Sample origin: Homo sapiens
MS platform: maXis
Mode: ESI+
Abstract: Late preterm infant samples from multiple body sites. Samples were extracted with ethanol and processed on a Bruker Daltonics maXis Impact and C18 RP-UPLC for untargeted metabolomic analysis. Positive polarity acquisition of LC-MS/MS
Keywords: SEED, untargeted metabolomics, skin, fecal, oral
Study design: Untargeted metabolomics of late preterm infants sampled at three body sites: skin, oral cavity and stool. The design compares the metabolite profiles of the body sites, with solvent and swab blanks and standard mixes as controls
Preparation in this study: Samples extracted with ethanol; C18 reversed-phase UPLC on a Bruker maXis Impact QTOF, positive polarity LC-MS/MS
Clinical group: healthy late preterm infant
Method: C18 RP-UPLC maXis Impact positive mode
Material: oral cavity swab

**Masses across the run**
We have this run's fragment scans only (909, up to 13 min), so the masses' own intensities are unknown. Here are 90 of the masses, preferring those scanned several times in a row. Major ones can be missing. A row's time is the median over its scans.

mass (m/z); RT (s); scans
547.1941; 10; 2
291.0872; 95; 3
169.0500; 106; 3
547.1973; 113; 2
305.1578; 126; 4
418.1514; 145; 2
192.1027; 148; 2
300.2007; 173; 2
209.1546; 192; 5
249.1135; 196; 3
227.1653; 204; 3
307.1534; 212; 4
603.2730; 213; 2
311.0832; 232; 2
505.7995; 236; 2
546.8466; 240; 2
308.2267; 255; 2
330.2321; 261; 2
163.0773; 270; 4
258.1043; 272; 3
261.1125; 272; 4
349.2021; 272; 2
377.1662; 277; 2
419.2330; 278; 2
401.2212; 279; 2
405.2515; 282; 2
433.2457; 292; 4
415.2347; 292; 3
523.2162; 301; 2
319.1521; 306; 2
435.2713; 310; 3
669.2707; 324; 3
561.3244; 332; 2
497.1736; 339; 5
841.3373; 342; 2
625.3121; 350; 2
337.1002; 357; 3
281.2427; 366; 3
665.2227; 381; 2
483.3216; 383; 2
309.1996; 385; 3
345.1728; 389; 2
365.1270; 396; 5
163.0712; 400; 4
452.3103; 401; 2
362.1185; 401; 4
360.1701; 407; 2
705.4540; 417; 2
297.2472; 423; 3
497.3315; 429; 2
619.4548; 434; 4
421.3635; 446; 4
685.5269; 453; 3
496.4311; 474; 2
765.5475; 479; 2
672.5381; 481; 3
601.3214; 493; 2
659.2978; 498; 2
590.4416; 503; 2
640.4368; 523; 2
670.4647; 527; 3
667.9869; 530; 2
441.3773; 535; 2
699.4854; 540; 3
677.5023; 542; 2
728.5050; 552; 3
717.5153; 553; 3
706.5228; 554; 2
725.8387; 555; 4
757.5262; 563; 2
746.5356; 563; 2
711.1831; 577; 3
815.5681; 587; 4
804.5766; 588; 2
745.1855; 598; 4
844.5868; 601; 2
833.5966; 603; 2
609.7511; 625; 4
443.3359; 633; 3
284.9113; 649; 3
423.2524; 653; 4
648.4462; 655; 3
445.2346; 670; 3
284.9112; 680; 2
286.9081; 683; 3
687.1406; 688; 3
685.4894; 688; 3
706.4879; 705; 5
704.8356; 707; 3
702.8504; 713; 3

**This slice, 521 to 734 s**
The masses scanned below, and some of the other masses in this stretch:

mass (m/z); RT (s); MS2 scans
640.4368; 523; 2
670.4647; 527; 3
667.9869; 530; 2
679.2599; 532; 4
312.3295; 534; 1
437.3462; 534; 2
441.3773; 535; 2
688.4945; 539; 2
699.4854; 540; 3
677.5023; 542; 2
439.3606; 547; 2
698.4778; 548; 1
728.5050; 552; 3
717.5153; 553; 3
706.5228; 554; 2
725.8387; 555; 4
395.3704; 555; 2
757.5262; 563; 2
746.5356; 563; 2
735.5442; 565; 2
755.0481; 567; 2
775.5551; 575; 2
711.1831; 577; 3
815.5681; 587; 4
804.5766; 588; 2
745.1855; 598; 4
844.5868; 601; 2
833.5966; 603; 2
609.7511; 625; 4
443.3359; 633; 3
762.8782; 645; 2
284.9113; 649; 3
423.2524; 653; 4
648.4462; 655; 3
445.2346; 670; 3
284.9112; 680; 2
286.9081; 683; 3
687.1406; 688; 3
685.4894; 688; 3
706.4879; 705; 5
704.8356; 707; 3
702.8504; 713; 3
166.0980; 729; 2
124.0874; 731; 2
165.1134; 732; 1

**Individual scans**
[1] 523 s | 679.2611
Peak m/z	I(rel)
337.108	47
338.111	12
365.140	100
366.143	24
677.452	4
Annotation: Formula candidates: C33H43O15+ 0.43.

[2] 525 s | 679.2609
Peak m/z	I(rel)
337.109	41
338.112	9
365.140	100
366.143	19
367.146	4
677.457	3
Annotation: Formula candidates: C33H43O15+ 0.37.

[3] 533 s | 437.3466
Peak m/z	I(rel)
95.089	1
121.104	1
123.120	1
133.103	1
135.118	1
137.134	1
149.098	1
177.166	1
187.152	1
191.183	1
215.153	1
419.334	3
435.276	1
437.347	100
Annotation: Ion formula C30H45O2+; adduct and structure open. This scan alone may not settle the call.
Annotated peaks:
m/z 133.103 C10H13+
m/z 135.118 C10H15+
m/z 137.134 C10H17+
m/z 149.098 C10H13O+
m/z 177.166 C13H21+
m/z 419.334 C30H43O+ loss of H2O
m/z 437.347 precursor

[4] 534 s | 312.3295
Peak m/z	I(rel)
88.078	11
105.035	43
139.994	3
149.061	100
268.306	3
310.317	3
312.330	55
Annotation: Ion formula C20H42NO+; adduct and structure open. This scan alone may not settle the call. Some main peaks are unassigned, so the spectrum may be mixed.

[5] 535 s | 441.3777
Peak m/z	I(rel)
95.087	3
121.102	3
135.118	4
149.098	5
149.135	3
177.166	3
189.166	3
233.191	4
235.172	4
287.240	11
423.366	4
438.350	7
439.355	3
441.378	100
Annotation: Ion C30H49O2+, likely [M+H]+ of C30H48O2; structure open. This scan alone may not settle the call.
Annotated peaks:
m/z 95.087 C7H11+
m/z 121.102 C9H13+
m/z 135.118 C10H15+
m/z 149.098 C10H13O+
m/z 149.135 C11H17+
m/z 177.166 C13H21+
m/z 189.166 C14H21+
m/z 233.191 C16H25O+
m/z 235.172 C15H23O2+
m/z 287.240 C20H31O+
m/z 423.366 C30H47O+ loss of H2O
m/z 441.378 precursor
Ranked candidates for C30H48O2 [M+H]+:
11-oxo-alpha-amyrin, CC1CCC2(C)CCC3(C)C(=CC(=O)C4C5(C)CCC(O)C(C)(C)C5CCC43C)C2C1C, p=0.12
11-oxo-beta-amyrin, CC1(C)CCC2(C)CCC3(C)C(=CC(=O)C4C5(C)CCC(O)C(C)(C)C5CCC43C)C2C1, p=0.10
other, p=0.78

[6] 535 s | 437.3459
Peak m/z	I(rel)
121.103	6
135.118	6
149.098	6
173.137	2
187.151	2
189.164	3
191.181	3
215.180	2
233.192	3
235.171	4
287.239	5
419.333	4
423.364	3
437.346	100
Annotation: Ion formula C30H45O2+; adduct and structure open.
Annotated peaks:
m/z 121.103 C9H13+
m/z 135.118 C10H15+
m/z 149.098 C10H13O+
m/z 187.151 C14H19+
m/z 189.164 C14H21+
m/z 191.181 C14H23+
m/z 215.180 C16H23+
m/z 233.192 C16H25O+
m/z 235.171 C15H23O2+
m/z 287.239 C20H31O+
m/z 419.333 C30H43O+ loss of H2O
m/z 437.346 precursor
Ranked candidates for C30H44O2 [M+H]+:
CC1CCC2(C)CCC3(C)C(=CC(=O)C4C5(C)C=CC(=O)C(C)(C)C5CCC43C)C2C1C (in silico), p=0.08
CC1(C)CCC2(C)CCC3(C)C(=CC(=O)C4C5(C)C=CC(=O)C(C)(C)C5CCC43C)C2C1 (in silico), p=0.05
other, p=0.87

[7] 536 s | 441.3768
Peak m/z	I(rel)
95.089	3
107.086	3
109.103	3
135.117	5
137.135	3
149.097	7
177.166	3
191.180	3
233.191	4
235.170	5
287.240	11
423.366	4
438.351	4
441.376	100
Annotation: Formula C30H48O2, ion [M+H]+. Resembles 11-oxo-alpha-amyrin (CC1CCC2(C)CCC3(C)C(=CC(=O)C4C5(C)CCC(O)C(C)(C)C5CCC43C)C2C1C) but not peak for peak; possibly an isomer.
Annotated peaks:
m/z 107.086 C8H11+
m/z 109.103 C8H13+
m/z 135.117 C10H15+
m/z 137.135 C10H17+
m/z 149.097 C10H13O+
m/z 177.166 C13H21+
m/z 191.180 C14H23+
m/z 233.191 C16H25O+
m/z 235.170 C15H23O2+
m/z 287.240 C20H31O+
m/z 423.366 C30H47O+ loss of H2O
m/z 441.376 precursor

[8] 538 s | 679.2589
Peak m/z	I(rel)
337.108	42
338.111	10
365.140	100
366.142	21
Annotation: Formula candidates: C33H43O15+ 0.36; C31H44NaO15+ 0.14; C28H43N2O17+ 0.12.

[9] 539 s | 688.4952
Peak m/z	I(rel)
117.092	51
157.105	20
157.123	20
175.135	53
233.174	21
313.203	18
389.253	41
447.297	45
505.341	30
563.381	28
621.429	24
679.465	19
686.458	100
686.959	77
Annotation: Tentative composition C37H70NO10+. This ion alone may not settle the call.
Annotated peaks:
m/z 117.092 C6H13O2+
m/z 157.123 C9H17O2+
m/z 175.135 C9H19O3+
m/z 233.174 C12H25O4+
m/z 313.203 C17H29O5+
m/z 389.253 C20H37O7+
m/z 447.297 C23H43O8+
m/z 505.341 C26H49O9+
m/z 563.381 C29H55O10+

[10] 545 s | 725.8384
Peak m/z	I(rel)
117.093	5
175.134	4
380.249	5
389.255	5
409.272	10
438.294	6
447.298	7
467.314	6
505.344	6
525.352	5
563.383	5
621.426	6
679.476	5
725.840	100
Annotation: Low-mass fragments fit 117.093 C6H13O2+.

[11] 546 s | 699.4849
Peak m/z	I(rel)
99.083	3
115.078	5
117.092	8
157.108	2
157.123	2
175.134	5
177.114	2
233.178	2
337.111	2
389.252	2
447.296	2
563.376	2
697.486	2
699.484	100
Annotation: A weak lead: PC 30:4, C38H68NO8P, [M+H]+. The selected precursor is its M+1 isotope peak.

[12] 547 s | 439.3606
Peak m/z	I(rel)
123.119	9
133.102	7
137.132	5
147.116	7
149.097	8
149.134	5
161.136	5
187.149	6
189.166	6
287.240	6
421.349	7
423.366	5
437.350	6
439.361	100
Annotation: Ion formula C30H47O2+; adduct and structure open.
Annotated peaks:
m/z 123.119 C9H15+
m/z 133.102 C10H13+
m/z 137.132 C10H17+
m/z 147.116 C11H15+
m/z 149.097 C10H13O+
m/z 149.134 C11H17+
m/z 187.149 C14H19+
m/z 189.166 C14H21+
m/z 287.240 C20H31O+
m/z 421.349 C30H45O+ loss of H2O
m/z 439.361 precursor
Ranked candidates for C30H46O2 [M+H]+:
Olean-12-ene-3,11-dione, CC1(C)CCC2(C)CCC3(C)C(=CC(=O)C4C5(C)CCC(=O)C(C)(C)C5CCC43C)C2C1, p=0.06
CC1(C)CCC2(C)C(=O)C=C3C(C)(CCC4C3(C)CCC3C(C)(C)C(=O)CCC34C)C2C1, p=0.05
Fern-9(11)-en-3,19-dione, CC(C)C1CC(=O)C2C1(C)CCC1(C)C3CCC4C(C)(C)C(=O)CCC4(C)C3=CCC21C, p=0.03
other, p=0.86

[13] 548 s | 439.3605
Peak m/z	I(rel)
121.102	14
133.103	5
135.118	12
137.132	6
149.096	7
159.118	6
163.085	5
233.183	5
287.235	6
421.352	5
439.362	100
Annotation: Tentative composition C30H47O2+.
Annotated peaks:
m/z 121.102 C9H13+
m/z 133.103 C10H13+
m/z 135.118 C10H15+
m/z 137.132 C10H17+
m/z 149.096 C10H13O+
m/z 159.118 C12H15+
m/z 421.352 C30H45O+ loss of H2O
m/z 439.362 precursor
Ranked candidates for C30H46O2 [M+H]+:
CC(C)C1=C2CCC3(C)C(CCC4C5C6(CCC5(C(C)C)OC6=O)CCC43C)C2(C)CC1, p=0.22
CC(C)C1=C2CCC3(C)C(CCC4C5C6(CCC(C)C5(C)OC6=O)CCC43C)C2(C)CC1, p=0.09
other, p=0.69

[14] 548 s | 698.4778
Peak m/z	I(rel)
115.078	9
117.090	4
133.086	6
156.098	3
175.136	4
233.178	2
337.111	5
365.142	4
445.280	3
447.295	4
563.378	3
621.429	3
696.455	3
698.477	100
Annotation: Ion C38H69NO8P+, likely [M+H]+ of C38H68NO8P; structure open. This scan alone may not settle the call.
Annotated peaks:
m/z 115.078 C6H11O2+
m/z 117.090 C6H13O2+
m/z 563.378 C29H56O8P+
m/z 621.429 C36H62O6P+ loss of C2H7NO2
m/z 698.477 precursor

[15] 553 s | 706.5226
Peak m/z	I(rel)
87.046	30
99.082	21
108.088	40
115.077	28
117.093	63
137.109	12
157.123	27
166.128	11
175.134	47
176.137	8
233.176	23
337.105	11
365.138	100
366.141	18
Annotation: Low-mass fragments fit 137.109 C8H13N2+, 87.046 C4H7O2+.

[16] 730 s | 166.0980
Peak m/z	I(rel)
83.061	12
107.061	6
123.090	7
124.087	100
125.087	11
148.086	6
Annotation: Ion C8H12N3O+, likely [M+H]+ of C8H11N3O; structure open.
Annotated peaks:
m/z 83.061 C4H7N2+ loss of C4H5NO
m/z 107.061 C6H7N2+ loss of C2H5NO
m/z 123.090 C7H11N2+ loss of HNCO
m/z 124.087 C6H10N3+ loss of C2H2O
m/z 148.086 C8H10N3+ loss of H2O
Ranked candidates for C8H11N3O [M+H]+:
N-(4,6-dimethylpyrimidin-2-yl)acetamide, CC(=O)Nc1nc(C)cc(C)n1, p=0.05
N-(2,5-dimethylpyrimidin-4-yl)acetamide, CC(=O)Nc1nc(C)ncc1C (in silico), p=0.05
other, p=0.90

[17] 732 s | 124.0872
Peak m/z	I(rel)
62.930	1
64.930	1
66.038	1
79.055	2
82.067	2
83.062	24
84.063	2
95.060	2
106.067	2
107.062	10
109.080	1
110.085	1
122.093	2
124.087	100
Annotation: Ion formula C6H10N3+; adduct and structure open.
Annotated peaks:
m/z 82.067 C5H8N+ loss of CH2N2
m/z 83.062 C4H7N2+ loss of C2H3N
m/z 95.060 C5H7N2+ loss of CH3N
m/z 107.062 C6H7N2+ loss of NH3
m/z 124.087 precursor

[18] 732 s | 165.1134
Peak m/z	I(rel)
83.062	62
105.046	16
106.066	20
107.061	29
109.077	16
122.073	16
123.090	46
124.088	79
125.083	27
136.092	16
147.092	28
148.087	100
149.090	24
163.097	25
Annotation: Tentative composition C8H13N4+.
Annotated peaks:
m/z 83.062 C4H7N2+ loss of C4H6N2
m/z 105.046 C6H5N2+ loss of C2H8N2
m/z 106.066 C7H8N+ loss of CH5N3
m/z 107.061 C6H7N2+ loss of C2H6N2
m/z 109.077 C6H9N2+ loss of C2H4N2
m/z 122.073 C6H8N3+ loss of C2H5N
m/z 123.090 C7H11N2+ loss of CH2N2
m/z 124.088 C6H10N3+ loss of C2H3N
m/z 125.083 C5H9N4+ loss of C3H4
m/z 148.087 C8H10N3+ loss of NH3

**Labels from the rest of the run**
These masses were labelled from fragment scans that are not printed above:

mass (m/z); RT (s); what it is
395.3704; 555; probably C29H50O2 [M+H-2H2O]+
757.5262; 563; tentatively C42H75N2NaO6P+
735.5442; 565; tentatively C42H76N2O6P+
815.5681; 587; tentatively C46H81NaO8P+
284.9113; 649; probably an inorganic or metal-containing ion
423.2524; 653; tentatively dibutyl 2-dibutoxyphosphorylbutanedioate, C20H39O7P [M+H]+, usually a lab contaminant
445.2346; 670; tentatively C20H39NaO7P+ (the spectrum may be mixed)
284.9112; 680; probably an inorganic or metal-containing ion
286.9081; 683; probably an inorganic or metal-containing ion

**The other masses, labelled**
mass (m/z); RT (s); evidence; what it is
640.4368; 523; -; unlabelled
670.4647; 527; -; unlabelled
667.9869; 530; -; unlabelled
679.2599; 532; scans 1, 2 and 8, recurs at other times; unlabelled (perhaps background, or a peak's tail)
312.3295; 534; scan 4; probably C20H42NO+ (the spectrum may be mixed)
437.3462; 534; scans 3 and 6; probably C30H45O2+
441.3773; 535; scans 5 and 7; tentatively 11-oxo-alpha-amyrin or an isomer, C30H48O2 [M+H]+
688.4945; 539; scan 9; tentatively C37H70NO10+
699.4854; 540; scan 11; perhaps an isotope peak of C38H69NO8P+
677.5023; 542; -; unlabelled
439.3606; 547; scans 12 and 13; C30H47O2+
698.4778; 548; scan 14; probably C38H68NO8P [M+H]+
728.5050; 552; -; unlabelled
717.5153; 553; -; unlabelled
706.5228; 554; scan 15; unlabelled
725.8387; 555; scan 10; unlabelled
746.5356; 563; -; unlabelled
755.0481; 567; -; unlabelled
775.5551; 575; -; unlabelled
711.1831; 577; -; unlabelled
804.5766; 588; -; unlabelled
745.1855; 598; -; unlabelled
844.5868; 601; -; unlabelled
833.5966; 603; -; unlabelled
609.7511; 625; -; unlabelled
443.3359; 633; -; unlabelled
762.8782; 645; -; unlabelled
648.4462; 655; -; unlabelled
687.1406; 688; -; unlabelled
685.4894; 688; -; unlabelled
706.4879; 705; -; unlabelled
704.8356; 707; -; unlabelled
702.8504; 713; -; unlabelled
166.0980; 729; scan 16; probably C8H11N3O [M+H]+
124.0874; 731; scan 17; C6H10N3+
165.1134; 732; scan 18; tentatively C8H13N4+